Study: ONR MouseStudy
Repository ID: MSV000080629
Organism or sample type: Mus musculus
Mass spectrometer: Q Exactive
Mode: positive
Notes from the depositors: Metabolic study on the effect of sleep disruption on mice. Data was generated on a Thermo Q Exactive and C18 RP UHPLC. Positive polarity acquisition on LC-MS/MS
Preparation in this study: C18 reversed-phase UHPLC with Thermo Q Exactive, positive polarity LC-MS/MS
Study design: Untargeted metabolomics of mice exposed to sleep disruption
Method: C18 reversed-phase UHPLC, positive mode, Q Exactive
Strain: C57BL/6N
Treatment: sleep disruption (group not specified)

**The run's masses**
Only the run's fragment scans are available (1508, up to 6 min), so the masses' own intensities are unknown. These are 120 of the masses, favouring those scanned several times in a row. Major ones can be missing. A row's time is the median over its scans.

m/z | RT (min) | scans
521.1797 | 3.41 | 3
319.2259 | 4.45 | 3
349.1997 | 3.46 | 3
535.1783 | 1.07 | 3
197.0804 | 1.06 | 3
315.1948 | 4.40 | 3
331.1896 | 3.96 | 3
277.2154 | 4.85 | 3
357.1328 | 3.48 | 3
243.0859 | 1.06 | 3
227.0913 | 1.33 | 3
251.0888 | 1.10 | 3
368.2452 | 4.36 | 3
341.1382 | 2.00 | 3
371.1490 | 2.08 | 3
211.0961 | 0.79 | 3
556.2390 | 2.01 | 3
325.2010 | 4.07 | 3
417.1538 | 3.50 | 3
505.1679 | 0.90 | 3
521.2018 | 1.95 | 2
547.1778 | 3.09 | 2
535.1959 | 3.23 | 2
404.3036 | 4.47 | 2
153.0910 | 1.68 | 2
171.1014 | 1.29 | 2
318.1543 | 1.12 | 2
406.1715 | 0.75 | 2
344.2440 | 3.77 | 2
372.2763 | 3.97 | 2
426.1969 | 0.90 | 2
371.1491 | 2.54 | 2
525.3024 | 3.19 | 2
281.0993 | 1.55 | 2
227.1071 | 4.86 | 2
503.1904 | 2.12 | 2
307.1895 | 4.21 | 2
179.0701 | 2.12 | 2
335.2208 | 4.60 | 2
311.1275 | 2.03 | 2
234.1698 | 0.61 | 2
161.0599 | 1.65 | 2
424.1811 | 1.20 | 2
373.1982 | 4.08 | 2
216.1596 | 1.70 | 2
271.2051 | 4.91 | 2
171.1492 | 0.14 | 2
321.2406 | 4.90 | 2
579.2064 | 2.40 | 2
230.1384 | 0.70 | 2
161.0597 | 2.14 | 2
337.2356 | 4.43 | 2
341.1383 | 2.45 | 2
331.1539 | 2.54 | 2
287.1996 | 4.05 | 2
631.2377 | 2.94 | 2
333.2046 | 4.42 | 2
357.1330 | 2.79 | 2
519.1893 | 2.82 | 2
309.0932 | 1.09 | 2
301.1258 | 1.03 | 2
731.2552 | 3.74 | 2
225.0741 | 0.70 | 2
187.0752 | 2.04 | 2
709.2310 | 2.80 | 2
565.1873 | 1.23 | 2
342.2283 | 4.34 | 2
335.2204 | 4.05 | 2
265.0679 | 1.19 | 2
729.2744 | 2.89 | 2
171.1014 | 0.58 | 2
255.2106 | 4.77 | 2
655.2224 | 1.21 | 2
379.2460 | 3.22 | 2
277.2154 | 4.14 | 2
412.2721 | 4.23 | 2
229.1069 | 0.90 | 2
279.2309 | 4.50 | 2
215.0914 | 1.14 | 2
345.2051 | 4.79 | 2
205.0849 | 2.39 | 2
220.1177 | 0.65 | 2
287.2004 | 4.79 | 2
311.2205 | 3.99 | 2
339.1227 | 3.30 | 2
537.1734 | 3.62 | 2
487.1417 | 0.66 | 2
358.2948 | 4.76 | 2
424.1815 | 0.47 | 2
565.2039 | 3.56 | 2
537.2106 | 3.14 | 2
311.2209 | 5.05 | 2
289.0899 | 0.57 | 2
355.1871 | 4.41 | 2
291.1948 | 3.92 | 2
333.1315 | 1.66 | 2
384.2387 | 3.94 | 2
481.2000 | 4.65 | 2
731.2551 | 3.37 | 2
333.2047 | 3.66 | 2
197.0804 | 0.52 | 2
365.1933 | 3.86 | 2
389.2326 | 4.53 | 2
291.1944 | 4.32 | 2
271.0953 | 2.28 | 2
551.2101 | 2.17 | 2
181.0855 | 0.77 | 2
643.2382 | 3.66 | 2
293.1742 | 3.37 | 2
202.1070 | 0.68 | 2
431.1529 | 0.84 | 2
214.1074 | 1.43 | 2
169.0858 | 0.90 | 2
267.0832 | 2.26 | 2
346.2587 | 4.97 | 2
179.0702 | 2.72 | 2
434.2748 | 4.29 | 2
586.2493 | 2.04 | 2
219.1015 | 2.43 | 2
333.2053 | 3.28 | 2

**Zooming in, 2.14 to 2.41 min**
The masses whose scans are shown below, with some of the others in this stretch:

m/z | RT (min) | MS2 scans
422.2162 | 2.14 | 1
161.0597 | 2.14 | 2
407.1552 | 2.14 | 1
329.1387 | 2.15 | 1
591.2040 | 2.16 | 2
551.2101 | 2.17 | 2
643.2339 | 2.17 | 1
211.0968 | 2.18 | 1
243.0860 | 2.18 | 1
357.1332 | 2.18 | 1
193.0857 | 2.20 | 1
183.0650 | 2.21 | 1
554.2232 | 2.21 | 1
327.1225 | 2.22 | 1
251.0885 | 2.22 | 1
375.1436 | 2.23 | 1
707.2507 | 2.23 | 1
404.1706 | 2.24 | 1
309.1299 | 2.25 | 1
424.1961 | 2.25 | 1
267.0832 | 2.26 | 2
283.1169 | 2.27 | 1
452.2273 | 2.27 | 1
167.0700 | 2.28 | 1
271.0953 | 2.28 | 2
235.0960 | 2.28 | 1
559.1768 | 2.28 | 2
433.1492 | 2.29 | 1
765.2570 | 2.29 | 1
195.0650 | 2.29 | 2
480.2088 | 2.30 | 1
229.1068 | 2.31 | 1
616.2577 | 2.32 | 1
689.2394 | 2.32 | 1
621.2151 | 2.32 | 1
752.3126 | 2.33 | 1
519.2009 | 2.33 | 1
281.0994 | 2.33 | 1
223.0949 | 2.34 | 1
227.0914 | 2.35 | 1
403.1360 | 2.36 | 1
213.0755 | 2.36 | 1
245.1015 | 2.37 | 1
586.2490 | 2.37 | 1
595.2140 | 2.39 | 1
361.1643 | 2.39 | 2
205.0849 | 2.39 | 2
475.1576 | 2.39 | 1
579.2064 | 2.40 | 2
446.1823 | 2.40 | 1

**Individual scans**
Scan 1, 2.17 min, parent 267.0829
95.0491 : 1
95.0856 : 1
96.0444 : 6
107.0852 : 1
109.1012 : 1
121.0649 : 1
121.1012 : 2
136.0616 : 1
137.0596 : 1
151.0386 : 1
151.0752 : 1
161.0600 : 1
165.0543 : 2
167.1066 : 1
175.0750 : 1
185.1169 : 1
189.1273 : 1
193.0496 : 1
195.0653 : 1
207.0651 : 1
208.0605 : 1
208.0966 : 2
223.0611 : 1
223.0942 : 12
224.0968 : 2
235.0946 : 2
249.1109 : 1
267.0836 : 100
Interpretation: Best ion formula, uncertain: C11H16NaO6+. Confidence 0.57.
Assigned peaks: m/z 95.0491 C6H7O+ | m/z 95.0856 C7H11+ | m/z 107.0852 C8H11+ | m/z 109.1012 C8H13+ | m/z 121.1012 C9H13+ | m/z 151.0386 C8H7O3+ | m/z 151.0752 C9H11O2+ | m/z 161.0600 C10H9O2+ | m/z 165.0543 C9H9O3+ | m/z 175.0750 C11H11O2+ | m/z 193.0496 C10H9O4+ | m/z 195.0653 C10H11O4+ | m/z 207.0651 C11H11O4+ | m/z 223.0942 C10H16NaO4+ (CO2 lost) | m/z 267.0836 precursor

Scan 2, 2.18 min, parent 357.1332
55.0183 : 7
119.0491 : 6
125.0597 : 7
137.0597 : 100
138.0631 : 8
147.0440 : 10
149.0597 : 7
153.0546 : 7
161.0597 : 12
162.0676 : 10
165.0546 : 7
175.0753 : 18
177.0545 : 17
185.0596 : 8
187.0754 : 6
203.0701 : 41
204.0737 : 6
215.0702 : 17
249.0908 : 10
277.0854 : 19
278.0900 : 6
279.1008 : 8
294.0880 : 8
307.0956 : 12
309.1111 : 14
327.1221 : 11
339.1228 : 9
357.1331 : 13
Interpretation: The ion is C20H21O6+. Confidence 1.00.
Assigned peaks: m/z 55.0183 C3H3O+ | m/z 119.0491 C8H7O+ | m/z 125.0597 C7H9O2+ | m/z 147.0440 C9H7O2+ | m/z 149.0597 C9H9O2+ | m/z 153.0546 C8H9O3+ | m/z 161.0597 C10H9O2+ | m/z 162.0676 C10H10O2+• | m/z 165.0546 C9H9O3+ | m/z 175.0753 C11H11O2+ | m/z 177.0545 C10H9O3+ | m/z 185.0596 C12H9O2+ | m/z 187.0754 C12H11O2+ | m/z 203.0701 C12H11O3+ | m/z 215.0702 C13H11O3+ | m/z 249.0908 C17H13O2+ | m/z 277.0854 C18H13O3+ | m/z 279.1008 C18H15O3+ (C2H6O3 lost) | m/z 307.0956 C19H15O4+ | m/z 309.1111 C19H17O4+ (CH4O2 lost) | m/z 327.1221 C19H19O5+ (CH2O lost) | m/z 339.1228 C20H19O5+ (H2O lost) | m/z 357.1331 precursor

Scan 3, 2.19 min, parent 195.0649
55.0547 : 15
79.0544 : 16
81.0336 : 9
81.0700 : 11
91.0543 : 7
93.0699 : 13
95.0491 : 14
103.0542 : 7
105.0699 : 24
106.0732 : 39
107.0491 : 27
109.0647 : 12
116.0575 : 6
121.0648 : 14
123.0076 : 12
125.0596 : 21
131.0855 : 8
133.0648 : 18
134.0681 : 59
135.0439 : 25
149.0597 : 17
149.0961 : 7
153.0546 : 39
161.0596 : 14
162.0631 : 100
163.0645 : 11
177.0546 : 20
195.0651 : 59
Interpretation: C10H11O4+; most likely C10H10O4 as [M+H]+. No structure assigned. Confidence 0.72.
Candidates for C10H10O4 [M+H]+, with the chance of each: Pyrenolide A, CC1OC(=O)C=CC(=O)C=CC2OC12, p=8% | CC1OC=C2C(=O)OCC=C2C1C=O, p=7% | 3,3a,5,6,7,8b-hexahydrofuro[3,2-b][1]benzofuran-2,8-dione, O=C1CC2OC3=C(C(=O)CCC3)C2O1, p=5% | not listed, p=80%
Assigned peaks: m/z 55.0547 C4H7+ | m/z 79.0544 C6H7+ | m/z 81.0336 C5H5O+ | m/z 81.0700 C6H9+ | m/z 91.0543 C7H7+ | m/z 93.0699 C7H9+ | m/z 95.0491 C6H7O+ | m/z 103.0542 C8H7+ (C2H4O4 lost) | m/z 105.0699 C8H9+ (C2H2O4 lost) | m/z 107.0491 C7H7O+ (C3H4O3 lost) | m/z 109.0647 C7H9O+ (C3H2O3 lost) | m/z 125.0596 C7H9O2+ (C3H2O2 lost) | m/z 133.0648 C9H9O+ (CH2O3 lost) | m/z 135.0439 C8H7O2+ (C2H4O2 lost) | m/z 149.0597 C9H9O2+ (CH2O2 lost) | m/z 153.0546 C8H9O3+ (C2H2O lost) | m/z 177.0546 C10H9O3+ (H2O lost) | m/z 195.0651 precursor

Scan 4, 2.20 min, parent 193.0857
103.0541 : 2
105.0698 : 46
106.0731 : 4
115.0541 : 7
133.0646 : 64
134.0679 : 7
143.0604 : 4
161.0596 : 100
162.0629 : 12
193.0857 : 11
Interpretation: The ion is C11H13O3+. Confidence 1.00. Likely class: Phenols.
Assigned peaks: m/z 105.0698 C8H9+ (C3H4O3 lost) | m/z 115.0541 C9H7+ (C2H6O3 lost) | m/z 133.0646 C9H9O+ (C2H4O2 lost) | m/z 161.0596 C10H9O2+ (CH4O lost) | m/z 193.0857 precursor

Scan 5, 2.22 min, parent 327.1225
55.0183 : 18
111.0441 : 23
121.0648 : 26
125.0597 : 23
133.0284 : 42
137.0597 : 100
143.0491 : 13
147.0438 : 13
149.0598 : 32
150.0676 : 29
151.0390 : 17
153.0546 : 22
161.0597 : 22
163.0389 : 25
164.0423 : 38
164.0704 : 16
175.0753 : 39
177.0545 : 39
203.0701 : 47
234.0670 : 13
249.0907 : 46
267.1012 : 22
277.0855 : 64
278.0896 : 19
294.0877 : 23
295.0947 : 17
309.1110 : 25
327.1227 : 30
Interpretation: C19H19O5+; most likely C19H18O5 as [M+H]+. No structure assigned. Confidence 0.76.
Candidates for C19H18O5 [M+H]+, with the chance of each: COc1cc(C2Cc3cc(C=CC=O)cc(OC)c3O2)ccc1O, p=15% | 1,5-Bis(4-hydroxy-3-methoxyphenyl)-1,4-pentadien-3-one, COc1cc(C=CC(=O)C=Cc2ccc(O)c(OC)c2)ccc1O, p=6% | 1,5-bis(2-hydroxy-3-methoxyphenyl)penta-1,4-dien-3-one, COc1cccc(C=CC(=O)C=Cc2cccc(OC)c2O)c1O, p=3% | not listed, p=76%
Assigned peaks: m/z 55.0183 C3H3O+ | m/z 111.0441 C6H7O2+ | m/z 125.0597 C7H9O2+ | m/z 133.0284 C8H5O2+ | m/z 143.0491 C10H7O+ | m/z 147.0438 C9H7O2+ | m/z 149.0598 C9H9O2+ | m/z 150.0676 C9H10O2+• | m/z 151.0390 C8H7O3+ | m/z 153.0546 C8H9O3+ | m/z 161.0597 C10H9O2+ | m/z 163.0389 C9H7O3+ | m/z 175.0753 C11H11O2+ | m/z 177.0545 C10H9O3+ | m/z 203.0701 C12H11O3+ | m/z 234.0670 C16H10O2+• | m/z 249.0907 C17H13O2+ (C2H6O3 lost) | m/z 267.1012 C17H15O3+ (C2H4O2 lost) | m/z 277.0855 C18H13O3+ | m/z 294.0877 C18H14O4+• | m/z 295.0947 C18H15O4+ (CH4O lost) | m/z 309.1110 C19H17O4+ (H2O lost) | m/z 327.1227 precursor

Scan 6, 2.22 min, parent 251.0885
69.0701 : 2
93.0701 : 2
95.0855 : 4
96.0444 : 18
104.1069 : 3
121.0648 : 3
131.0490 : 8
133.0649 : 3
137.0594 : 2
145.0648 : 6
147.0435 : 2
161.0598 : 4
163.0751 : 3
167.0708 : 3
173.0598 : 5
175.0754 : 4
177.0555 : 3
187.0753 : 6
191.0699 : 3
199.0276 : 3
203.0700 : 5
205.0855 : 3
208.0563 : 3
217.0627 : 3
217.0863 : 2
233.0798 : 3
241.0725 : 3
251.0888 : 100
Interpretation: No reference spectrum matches. Formula candidates: C7H16N4O4P+, score 0.11. Low-mass fragments fit 104.1069 C5H14NO+, 95.0855 C7H11+, 93.0701 C7H9+, 69.0701 C5H9+. Commonly read as 104.1069 (choline), though other structures fit.

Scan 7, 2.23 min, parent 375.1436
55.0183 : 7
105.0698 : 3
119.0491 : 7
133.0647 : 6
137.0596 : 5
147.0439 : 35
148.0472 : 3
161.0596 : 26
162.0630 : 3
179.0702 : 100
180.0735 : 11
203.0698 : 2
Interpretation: C20H23O7+; most likely C20H22O7 as [M+H]+. No structure assigned. Confidence 0.77.
Candidates for C20H22O7 [M+H]+, with the chance of each: Erythro-Guaiacylglycerol-beta-coniferyl aldehyde ether, COc1cc(C(O)C(CO)Oc2ccc(C=CC=O)cc2OC)ccc1O, p=21% | COc1cc(C(O)C(O)COc2ccc(C=CC=O)cc2OC)ccc1O, p=12% | not listed, p=67%
Assigned peaks: m/z 55.0183 C3H3O+ | m/z 119.0491 C8H7O+ | m/z 133.0647 C9H9O+ | m/z 147.0439 C9H7O2+ | m/z 161.0596 C10H9O2+ | m/z 179.0702 C10H11O3+

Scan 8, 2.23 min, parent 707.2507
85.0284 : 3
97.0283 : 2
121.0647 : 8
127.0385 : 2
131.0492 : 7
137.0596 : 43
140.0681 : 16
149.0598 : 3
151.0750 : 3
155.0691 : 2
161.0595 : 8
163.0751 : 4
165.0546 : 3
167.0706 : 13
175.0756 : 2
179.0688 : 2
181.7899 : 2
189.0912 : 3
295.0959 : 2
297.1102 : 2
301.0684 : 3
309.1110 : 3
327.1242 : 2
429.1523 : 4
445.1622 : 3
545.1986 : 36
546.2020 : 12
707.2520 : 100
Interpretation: [M+Na]+ of C32H44O16; a weak lead is Clemastanin B, COc1cc(CC2COC(c3ccc(OC4OC(CO)C(O)C(O)C4O)c(OC)c3)C2CO)ccc1OC1OC(CO)C(O)C(O)C1O or something close to it. Confidence 0.57.
Assigned peaks: m/z 85.0284 C4H5O2+ | m/z 97.0283 C5H5O2+ | m/z 127.0385 C6H7O3+ | m/z 131.0492 C9H7O+ | m/z 149.0598 C9H9O2+ | m/z 151.0750 C9H11O2+ | m/z 161.0595 C10H9O2+ | m/z 163.0751 C10H11O2+ | m/z 165.0546 C9H9O3+ | m/z 167.0706 C9H11O3+ | m/z 175.0756 C11H11O2+ | m/z 179.0688 C8H12NaO3+ | m/z 189.0912 C12H13O2+ | m/z 295.0959 C18H15O4+ | m/z 301.0684 C14H14NaO6+ | m/z 327.1242 C19H19O5+ | m/z 545.1986 C26H34NaO11+ | m/z 707.2520 precursor

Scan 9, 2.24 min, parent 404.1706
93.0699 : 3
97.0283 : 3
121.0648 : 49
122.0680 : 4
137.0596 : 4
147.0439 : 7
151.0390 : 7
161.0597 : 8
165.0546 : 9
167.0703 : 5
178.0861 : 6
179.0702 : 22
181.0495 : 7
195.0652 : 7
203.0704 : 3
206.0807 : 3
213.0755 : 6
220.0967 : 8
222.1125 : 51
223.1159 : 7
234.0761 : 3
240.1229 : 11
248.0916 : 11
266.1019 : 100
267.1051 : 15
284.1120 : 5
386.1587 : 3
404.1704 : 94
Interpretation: C21H26NO7+; most likely C21H25NO7 as [M+H]+. No structure assigned. Confidence 0.72.
Assigned peaks: m/z 147.0439 C9H7O2+ | m/z 151.0390 C8H7O3+ | m/z 161.0597 C10H9O2+ | m/z 165.0546 C9H9O3+ | m/z 167.0703 C9H11O3+ | m/z 178.0861 C10H12NO2+ | m/z 179.0702 C10H11O3+ | m/z 181.0495 C9H9O4+ | m/z 195.0652 C10H11O4+ | m/z 213.0755 C10H13O5+ | m/z 220.0967 C12H14NO3+ | m/z 222.1125 C12H16NO3+ | m/z 240.1229 C12H18NO4+ | m/z 248.0916 C13H14NO4+ | m/z 266.1019 C13H16NO5+ | m/z 284.1120 C13H18NO6+ | m/z 404.1704 precursor

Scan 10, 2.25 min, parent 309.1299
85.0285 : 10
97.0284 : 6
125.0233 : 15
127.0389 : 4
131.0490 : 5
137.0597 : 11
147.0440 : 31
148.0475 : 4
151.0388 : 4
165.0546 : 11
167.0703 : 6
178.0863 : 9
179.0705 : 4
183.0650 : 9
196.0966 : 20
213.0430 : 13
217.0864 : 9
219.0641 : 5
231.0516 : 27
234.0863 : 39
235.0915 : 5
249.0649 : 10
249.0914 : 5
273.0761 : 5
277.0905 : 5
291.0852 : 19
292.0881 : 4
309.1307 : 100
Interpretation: Best ion formula, uncertain: C14H22NaO6+. Confidence 0.57.
Assigned peaks: m/z 85.0285 C4H5O2+ | m/z 97.0284 C5H5O2+ | m/z 125.0233 C6H5O3+ | m/z 127.0389 C6H7O3+ | m/z 131.0490 C9H7O+ | m/z 147.0440 C9H7O2+ | m/z 151.0388 C8H7O3+ | m/z 165.0546 C9H9O3+ | m/z 167.0703 C9H11O3+ | m/z 179.0705 C10H11O3+ | m/z 183.0650 C9H11O4+ | m/z 217.0864 C13H13O3+ | m/z 234.0863 C11H15NaO4+• | m/z 309.1307 precursor

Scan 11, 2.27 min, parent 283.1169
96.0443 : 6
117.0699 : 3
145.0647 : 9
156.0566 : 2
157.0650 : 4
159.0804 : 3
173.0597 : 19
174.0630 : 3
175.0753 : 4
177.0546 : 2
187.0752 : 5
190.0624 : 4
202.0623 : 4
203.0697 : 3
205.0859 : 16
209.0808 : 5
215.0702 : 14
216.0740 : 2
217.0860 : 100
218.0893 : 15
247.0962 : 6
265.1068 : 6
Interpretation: C14H19O6+; most likely C14H18O6 as [M+H]+. No structure assigned. Confidence 0.88.
Assigned peaks: m/z 145.0647 C10H9O+ | m/z 157.0650 C11H9O+ | m/z 173.0597 C11H9O2+ | m/z 187.0752 C12H11O2+ | m/z 205.0859 C12H13O3+ (C2H6O3 lost) | m/z 209.0808 C11H13O4+ (C3H6O2 lost) | m/z 215.0702 C13H11O3+ | m/z 217.0860 C13H13O3+ | m/z 247.0962 C14H15O4+ (2 H2O lost) | m/z 265.1068 C14H17O5+ (H2O lost)

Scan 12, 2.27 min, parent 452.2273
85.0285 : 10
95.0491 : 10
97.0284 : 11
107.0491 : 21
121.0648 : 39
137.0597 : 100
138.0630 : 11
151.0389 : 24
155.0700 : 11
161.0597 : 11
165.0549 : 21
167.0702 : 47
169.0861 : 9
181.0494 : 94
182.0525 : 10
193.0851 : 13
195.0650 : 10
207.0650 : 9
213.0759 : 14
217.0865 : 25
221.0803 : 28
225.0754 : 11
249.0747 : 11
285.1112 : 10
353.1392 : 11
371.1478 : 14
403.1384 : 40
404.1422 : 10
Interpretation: Best ion formula, uncertain: C23H34NO8+. Confidence 0.82.
Assigned peaks: m/z 85.0285 C4H5O2+ | m/z 95.0491 C6H7O+ | m/z 97.0284 C5H5O2+ | m/z 107.0491 C7H7O+ | m/z 151.0389 C8H7O3+ | m/z 155.0700 C8H11O3+ | m/z 161.0597 C10H9O2+ | m/z 165.0549 C9H9O3+ | m/z 167.0702 C9H11O3+ | m/z 169.0861 C9H13O3+ | m/z 181.0494 C9H9O4+ | m/z 193.0851 C11H13O3+ | m/z 195.0650 C10H11O4+ | m/z 207.0650 C11H11O4+ | m/z 213.0759 C10H13O5+ | m/z 217.0865 C13H13O3+ | m/z 221.0803 C12H13O4+ | m/z 225.0754 C11H13O5+ | m/z 249.0747 C13H13O5+ | m/z 353.1392 C21H21O5+ | m/z 371.1478 C21H23O6+

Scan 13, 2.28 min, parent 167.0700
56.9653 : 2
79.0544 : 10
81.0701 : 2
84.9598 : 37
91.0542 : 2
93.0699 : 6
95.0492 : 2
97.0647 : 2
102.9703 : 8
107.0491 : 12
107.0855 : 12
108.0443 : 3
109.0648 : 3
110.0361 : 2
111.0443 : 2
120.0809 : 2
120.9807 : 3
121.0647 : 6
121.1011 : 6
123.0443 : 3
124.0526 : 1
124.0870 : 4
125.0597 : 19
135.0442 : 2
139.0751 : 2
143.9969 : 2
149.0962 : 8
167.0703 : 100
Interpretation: C9H11O3+; most likely C9H10O3 as [M+H]+. No structure assigned. Confidence 0.81.
Candidates for C9H10O3 [M+H]+, with the chance of each: 3-phenyllactic acid, O=C(O)C(O)Cc1ccccc1, p=6% | 3-[5-(hydroxymethyl)furan-2-yl]-2-methylprop-2-enal, CC(C=O)=Cc1ccc(CO)o1, p=4% | not listed, p=90%
Assigned peaks: m/z 79.0544 C6H7+ (C3H4O3 lost) | m/z 81.0701 C6H9+ (C3H2O3 lost) | m/z 91.0542 C7H7+ (C2H4O3 lost) | m/z 93.0699 C7H9+ (C2H2O3 lost) | m/z 95.0492 C6H7O+ (C3H4O2 lost) | m/z 97.0647 C6H9O+ (C3H2O2 lost) | m/z 107.0491 C7H7O+ (C2H4O2 lost) | m/z 109.0648 C7H9O+ (C2H2O2 lost) | m/z 111.0443 C6H7O2+ (C3H4O lost) | m/z 123.0443 C7H7O2+ (C2H4O lost) | m/z 125.0597 C7H9O2+ (C2H2O lost) | m/z 135.0442 C8H7O2+ (CH4O lost) | m/z 139.0751 C8H11O2+ (CO lost) | m/z 167.0703 precursor

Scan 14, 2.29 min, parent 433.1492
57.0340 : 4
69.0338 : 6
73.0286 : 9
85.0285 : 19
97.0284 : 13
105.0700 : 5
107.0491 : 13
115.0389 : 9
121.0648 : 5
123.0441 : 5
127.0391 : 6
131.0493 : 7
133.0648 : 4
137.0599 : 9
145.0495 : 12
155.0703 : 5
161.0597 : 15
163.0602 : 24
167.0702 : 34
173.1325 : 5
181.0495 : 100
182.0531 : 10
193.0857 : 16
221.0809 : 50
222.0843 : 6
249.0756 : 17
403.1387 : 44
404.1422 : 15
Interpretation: C22H25O9+; most likely C22H24O9 as [M+H]+. No structure assigned. Confidence 0.83.
Candidates for C22H24O9 [M+H]+, with the chance of each: C=C(C(=O)c1cc(OC)c(O)c(OC)c1)C(CO)C(=O)c1cc(OC)c(O)c(OC)c1, p=18% | COc1cc(C2OC(=O)C3C(c4cc(OC)c(O)c(OC)c4)OCC23)cc(OC)c1O (in silico), p=9% | not listed, p=73%
Assigned peaks: m/z 57.0340 C3H5O+ | m/z 69.0338 C4H5O+ | m/z 73.0286 C3H5O2+ | m/z 85.0285 C4H5O2+ | m/z 97.0284 C5H5O2+ | m/z 105.0700 C8H9+ | m/z 107.0491 C7H7O+ | m/z 115.0389 C5H7O3+ | m/z 123.0441 C7H7O2+ | m/z 127.0391 C6H7O3+ | m/z 131.0493 C9H7O+ | m/z 133.0648 C9H9O+ | m/z 145.0495 C6H9O4+ | m/z 155.0703 C8H11O3+ | m/z 161.0597 C10H9O2+ | m/z 163.0602 C6H11O5+ | m/z 167.0702 C9H11O3+ | m/z 173.1325 C13H17+ | m/z 181.0495 C9H9O4+ | m/z 193.0857 C11H13O3+ | m/z 221.0809 C12H13O4+ | m/z 249.0756 C13H13O5+ | m/z 403.1387 C21H23O8+ (CH2O lost)

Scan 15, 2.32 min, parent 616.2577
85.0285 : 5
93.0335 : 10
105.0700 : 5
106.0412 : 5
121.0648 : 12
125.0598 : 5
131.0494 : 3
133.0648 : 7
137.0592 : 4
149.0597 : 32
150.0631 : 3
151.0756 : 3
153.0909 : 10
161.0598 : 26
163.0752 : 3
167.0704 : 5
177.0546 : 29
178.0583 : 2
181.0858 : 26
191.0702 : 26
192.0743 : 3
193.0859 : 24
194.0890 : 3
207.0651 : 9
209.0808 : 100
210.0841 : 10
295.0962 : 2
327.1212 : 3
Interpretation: [M+NH4]+ of C28H38O14; a weak lead is COc1cc(C=CCO)cc(OC)c1OC(CO)C(O)c1cc(OC)c(OC2OC(CO)C(O)C(O)C2O)c(OC)c1 or something close to it. Confidence 0.52. Likely class: Lignan glycosides.
Candidates for C28H38O14 [M+NH4]+, with the chance of each: COc1cc(C=CCO)cc(OC)c1OC(CO)C(O)c1cc(OC)c(OC2OC(CO)C(O)C(O)C2O)c(OC)c1, p=11% | COc1cc(C(O)C(COC2OC(CO)C(O)C(O)C2O)Oc2c(OC)cc(C=CCO)cc2OC)cc(OC)c1O, p=9% | COc1cc(C(O)C(CO)Oc2c(OC)cc(C=CCOC3OC(CO)C(O)C(O)C3O)cc2OC)cc(OC)c1O, p=4% | COc1cc(C(O)C(COC2C(O)OC(CO)C(O)C2O)Oc2c(OC)cc(C=CCO)cc2OC)cc(OC)c1O, p=3% | not listed, p=73%
Assigned peaks: m/z 85.0285 C4H5O2+ | m/z 93.0335 C6H5O+ | m/z 105.0700 C8H9+ | m/z 125.0598 C7H9O2+ | m/z 133.0648 C9H9O+ | m/z 149.0597 C9H9O2+ | m/z 153.0909 C9H13O2+ | m/z 161.0598 C10H9O2+ | m/z 167.0704 C9H11O3+ | m/z 177.0546 C10H9O3+ | m/z 181.0858 C10H13O3+ | m/z 191.0702 C11H11O3+ | m/z 193.0859 C11H13O3+ | m/z 207.0651 C11H11O4+ | m/z 209.0808 C11H13O4+

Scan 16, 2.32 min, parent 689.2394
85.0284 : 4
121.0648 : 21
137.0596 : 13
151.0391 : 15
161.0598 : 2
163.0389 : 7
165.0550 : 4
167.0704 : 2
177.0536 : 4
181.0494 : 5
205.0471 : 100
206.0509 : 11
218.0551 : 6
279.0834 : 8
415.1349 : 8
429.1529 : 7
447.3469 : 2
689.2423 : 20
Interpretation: C32H42NaO15+; most likely C32H42O15 as [M+Na]+. No structure assigned. Confidence 0.76.
Candidates for C32H42O15 [M+Na]+, with the chance of each: COc1cc(C(O)C(CO)Oc2c(OC)cc(C(O)C(CO)Oc3c(OC)cc(C(O)C(O)CO)cc3OC)cc2OC)ccc1O (in silico), p=13% | not listed, p=87%
Assigned peaks: m/z 85.0284 C4H5O2+ | m/z 151.0391 C8H7O3+ | m/z 163.0389 C9H7O3+ | m/z 165.0550 C9H9O3+ | m/z 177.0536 C10H9O3+ | m/z 181.0494 C9H9O4+ | m/z 205.0471 C9H10NaO4+ | m/z 279.0834 C12H16NaO6+ | m/z 415.1349 C20H24NaO8+ | m/z 689.2423 precursor

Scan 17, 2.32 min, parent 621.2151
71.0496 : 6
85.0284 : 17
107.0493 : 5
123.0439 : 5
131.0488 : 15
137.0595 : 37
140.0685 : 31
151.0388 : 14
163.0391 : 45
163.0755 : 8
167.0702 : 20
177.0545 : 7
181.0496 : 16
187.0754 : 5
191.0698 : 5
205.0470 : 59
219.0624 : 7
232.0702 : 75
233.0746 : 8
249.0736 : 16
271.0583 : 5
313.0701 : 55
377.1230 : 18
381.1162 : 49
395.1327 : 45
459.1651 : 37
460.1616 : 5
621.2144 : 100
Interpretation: Appears at about the same time as scan 15, and the two masses fit one molecule, C28H38O14, as [M+NH4]+ there and [M+Na]+ here. The ion is then C28H38NaO14+.
Assigned peaks: m/z 71.0496 C4H7O+ | m/z 85.0284 C4H5O2+ | m/z 107.0493 C7H7O+ | m/z 123.0439 C7H7O2+ | m/z 131.0488 C9H7O+ | m/z 151.0388 C8H7O3+ | m/z 163.0391 C9H7O3+ | m/z 163.0755 C10H11O2+ | m/z 167.0702 C9H11O3+ | m/z 177.0545 C10H9O3+ | m/z 181.0496 C9H9O4+ | m/z 187.0754 C12H11O2+ | m/z 191.0698 C11H11O3+ | m/z 205.0470 C9H10NaO4+ | m/z 219.0624 C10H12NaO4+ | m/z 232.0702 C11H13NaO4+• | m/z 249.0736 C11H14NaO5+ | m/z 377.1230 C19H21O8+ | m/z 621.2144 precursor

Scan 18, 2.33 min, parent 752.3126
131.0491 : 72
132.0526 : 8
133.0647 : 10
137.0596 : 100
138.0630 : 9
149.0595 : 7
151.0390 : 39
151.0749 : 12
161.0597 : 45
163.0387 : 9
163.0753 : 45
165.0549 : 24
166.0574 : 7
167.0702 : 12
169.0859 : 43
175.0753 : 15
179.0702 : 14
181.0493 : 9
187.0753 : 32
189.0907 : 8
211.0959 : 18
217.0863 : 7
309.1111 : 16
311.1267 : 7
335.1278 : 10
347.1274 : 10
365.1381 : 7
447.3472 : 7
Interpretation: Best ion formula, uncertain: C36H50NO16+. Confidence 0.67.
Assigned peaks: m/z 131.0491 C9H7O+ | m/z 133.0647 C9H9O+ | m/z 149.0595 C9H9O2+ | m/z 151.0390 C8H7O3+ | m/z 151.0749 C9H11O2+ | m/z 161.0597 C10H9O2+ | m/z 163.0387 C9H7O3+ | m/z 163.0753 C10H11O2+ | m/z 165.0549 C9H9O3+ | m/z 167.0702 C9H11O3+ | m/z 169.0859 C9H13O3+ | m/z 175.0753 C11H11O2+ | m/z 179.0702 C10H11O3+ | m/z 181.0493 C9H9O4+ | m/z 187.0753 C12H11O2+ | m/z 189.0907 C12H13O2+ | m/z 211.0959 C11H15O4+ | m/z 217.0863 C13H13O3+ | m/z 309.1111 C19H17O4+ | m/z 311.1267 C19H19O4+ | m/z 335.1278 C21H19O4+ | m/z 347.1274 C22H19O4+ | m/z 365.1381 C22H21O5+

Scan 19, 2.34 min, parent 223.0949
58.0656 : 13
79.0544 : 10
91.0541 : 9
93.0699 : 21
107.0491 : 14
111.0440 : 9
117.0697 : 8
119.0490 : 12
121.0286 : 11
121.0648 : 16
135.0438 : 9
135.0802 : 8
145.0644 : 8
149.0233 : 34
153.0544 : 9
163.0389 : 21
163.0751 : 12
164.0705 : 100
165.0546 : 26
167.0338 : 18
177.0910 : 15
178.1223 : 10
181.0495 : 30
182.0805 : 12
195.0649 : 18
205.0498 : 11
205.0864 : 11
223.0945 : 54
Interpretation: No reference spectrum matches. No confident formula. Losses from the precursor: C2H4 to 195.0649, C2H4O2 to 163.0751. Low-mass fragments fit 117.0697 C9H9+, 93.0699 C7H9+, 91.0541 C7H7+, 79.0544 C6H7+, 58.0656 C3H8N+.

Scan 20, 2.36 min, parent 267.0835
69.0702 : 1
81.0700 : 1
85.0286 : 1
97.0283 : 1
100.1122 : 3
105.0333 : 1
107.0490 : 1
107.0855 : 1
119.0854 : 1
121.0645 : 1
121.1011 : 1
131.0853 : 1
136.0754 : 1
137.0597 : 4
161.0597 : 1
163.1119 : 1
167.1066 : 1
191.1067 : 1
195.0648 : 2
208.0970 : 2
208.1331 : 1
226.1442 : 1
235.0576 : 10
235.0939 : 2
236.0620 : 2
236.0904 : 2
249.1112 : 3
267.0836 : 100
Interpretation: Best ion formula, uncertain: C11H16NaO6+. Confidence 0.83.
Assigned peaks: m/z 69.0702 C5H9+ | m/z 81.0700 C6H9+ | m/z 85.0286 C4H5O2+ | m/z 97.0283 C5H5O2+ | m/z 105.0333 C7H5O+ | m/z 107.0490 C7H7O+ | m/z 107.0855 C8H11+ | m/z 119.0854 C9H11+ | m/z 121.1011 C9H13+ | m/z 131.0853 C10H11+ | m/z 161.0597 C10H9O2+ | m/z 195.0648 C10H11O4+ | m/z 235.0576 C10H12NaO5+ (CH4O lost) | m/z 267.0836 precursor

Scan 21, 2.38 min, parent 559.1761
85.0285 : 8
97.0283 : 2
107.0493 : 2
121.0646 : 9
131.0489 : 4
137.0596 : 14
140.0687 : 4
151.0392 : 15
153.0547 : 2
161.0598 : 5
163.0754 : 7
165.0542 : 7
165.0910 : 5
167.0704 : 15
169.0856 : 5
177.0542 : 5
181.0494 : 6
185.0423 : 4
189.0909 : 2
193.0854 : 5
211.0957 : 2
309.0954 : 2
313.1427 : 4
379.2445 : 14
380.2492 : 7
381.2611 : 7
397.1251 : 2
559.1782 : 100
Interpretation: Best ion formula, uncertain: C26H32NaO12+. A better scan would help confirm this. Confidence 0.63.
Assigned peaks: m/z 85.0285 C4H5O2+ | m/z 97.0283 C5H5O2+ | m/z 107.0493 C7H7O+ | m/z 131.0489 C9H7O+ | m/z 151.0392 C8H7O3+ | m/z 153.0547 C8H9O3+ | m/z 161.0598 C10H9O2+ | m/z 163.0754 C10H11O2+ | m/z 165.0542 C9H9O3+ | m/z 165.0910 C10H13O2+ | m/z 167.0704 C9H11O3+ | m/z 169.0856 C9H13O3+ | m/z 177.0542 C10H9O3+ | m/z 181.0494 C9H9O4+ | m/z 185.0423 C6H10NaO5+ | m/z 189.0909 C12H13O2+ | m/z 193.0854 C11H13O3+ | m/z 211.0957 C11H15O4+ | m/z 397.1251 C20H22NaO7+ | m/z 559.1782 precursor

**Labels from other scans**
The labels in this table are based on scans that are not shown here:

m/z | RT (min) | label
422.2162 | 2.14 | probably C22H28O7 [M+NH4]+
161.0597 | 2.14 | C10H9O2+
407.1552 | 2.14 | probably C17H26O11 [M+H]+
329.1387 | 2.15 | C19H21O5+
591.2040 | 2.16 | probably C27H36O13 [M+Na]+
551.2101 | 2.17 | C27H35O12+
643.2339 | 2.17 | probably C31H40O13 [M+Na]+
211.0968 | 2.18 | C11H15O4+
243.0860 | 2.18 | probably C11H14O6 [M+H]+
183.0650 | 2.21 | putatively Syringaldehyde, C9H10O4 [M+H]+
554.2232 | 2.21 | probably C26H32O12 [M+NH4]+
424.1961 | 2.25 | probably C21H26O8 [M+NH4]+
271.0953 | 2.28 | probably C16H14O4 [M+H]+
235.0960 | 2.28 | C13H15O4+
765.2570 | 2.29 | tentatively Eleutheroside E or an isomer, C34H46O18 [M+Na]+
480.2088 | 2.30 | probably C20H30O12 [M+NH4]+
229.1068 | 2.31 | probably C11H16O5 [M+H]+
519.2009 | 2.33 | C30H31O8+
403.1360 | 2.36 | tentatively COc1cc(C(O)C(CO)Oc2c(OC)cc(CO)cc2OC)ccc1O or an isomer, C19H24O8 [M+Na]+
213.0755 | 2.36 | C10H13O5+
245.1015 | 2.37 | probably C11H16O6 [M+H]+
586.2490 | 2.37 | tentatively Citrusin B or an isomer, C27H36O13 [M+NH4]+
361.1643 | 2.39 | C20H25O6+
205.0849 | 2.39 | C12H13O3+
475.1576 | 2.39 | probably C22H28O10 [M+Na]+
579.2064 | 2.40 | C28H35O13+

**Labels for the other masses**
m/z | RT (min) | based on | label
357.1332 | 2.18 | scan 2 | C20H21O6+
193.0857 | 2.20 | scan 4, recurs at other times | C11H13O3+ (perhaps background, or a peak's tail)
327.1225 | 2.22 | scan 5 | probably C19H18O5 [M+H]+
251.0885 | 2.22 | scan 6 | unassigned
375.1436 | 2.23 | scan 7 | probably C20H22O7 [M+H]+
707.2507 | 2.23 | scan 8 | tentatively Clemastanin B or an isomer, C32H44O16 [M+Na]+
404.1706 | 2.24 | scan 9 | probably C21H25NO7 [M+H]+
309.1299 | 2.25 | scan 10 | tentatively C14H22NaO6+
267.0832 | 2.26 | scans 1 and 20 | tentatively C11H16NaO6+
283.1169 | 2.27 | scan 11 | probably C14H18O6 [M+H]+
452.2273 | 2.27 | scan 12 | tentatively C23H34NO8+
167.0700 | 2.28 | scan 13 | probably C9H10O3 [M+H]+
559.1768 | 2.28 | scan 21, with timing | probably [M+Na]+ of the molecule that gives 554.2232 (C26H32O12)
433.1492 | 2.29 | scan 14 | probably C22H24O9 [M+H]+
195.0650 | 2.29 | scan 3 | probably C10H10O4 [M+H]+
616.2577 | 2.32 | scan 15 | tentatively COc1cc(C=CCO)cc(OC)c1OC(CO)C(O)c1cc(OC)c(OC2OC(CO)C(O)C(O)C2O)c(OC)c1 or an isomer, C28H38O14 [M+NH4]+
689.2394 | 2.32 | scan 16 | probably C32H42O15 [M+Na]+
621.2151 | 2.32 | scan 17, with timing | probably [M+Na]+ of the molecule that gives 616.2577 (C28H38O14)
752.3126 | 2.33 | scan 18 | tentatively C36H50NO16+
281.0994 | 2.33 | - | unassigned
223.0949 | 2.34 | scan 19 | unassigned
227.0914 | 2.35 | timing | probably [M+H-H2O]+ of the molecule that gives 245.1015 (C11H16O6)
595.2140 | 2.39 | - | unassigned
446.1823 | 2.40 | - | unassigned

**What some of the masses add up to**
- At 2.21 min, 2 masses probably come from one molecule, C26H32O12: 554.2232 [M+NH4]+ and 559.1768 [M+Na]+.
- At 2.32 min, 2 masses probably come from one molecule, tentatively COc1cc(C=CCO)cc(OC)c1OC(CO)C(O)c1cc(OC)c(OC2OC(CO)C(O)C(O)C2O)c(OC)c1 or an isomer (C28H38O14): 616.2577 [M+NH4]+ and 621.2151 [M+Na]+.
- At 2.37 min, 2 masses probably come from one molecule, C11H16O6: 245.1015 [M+H]+ and 227.0914 [M+H-H2O]+.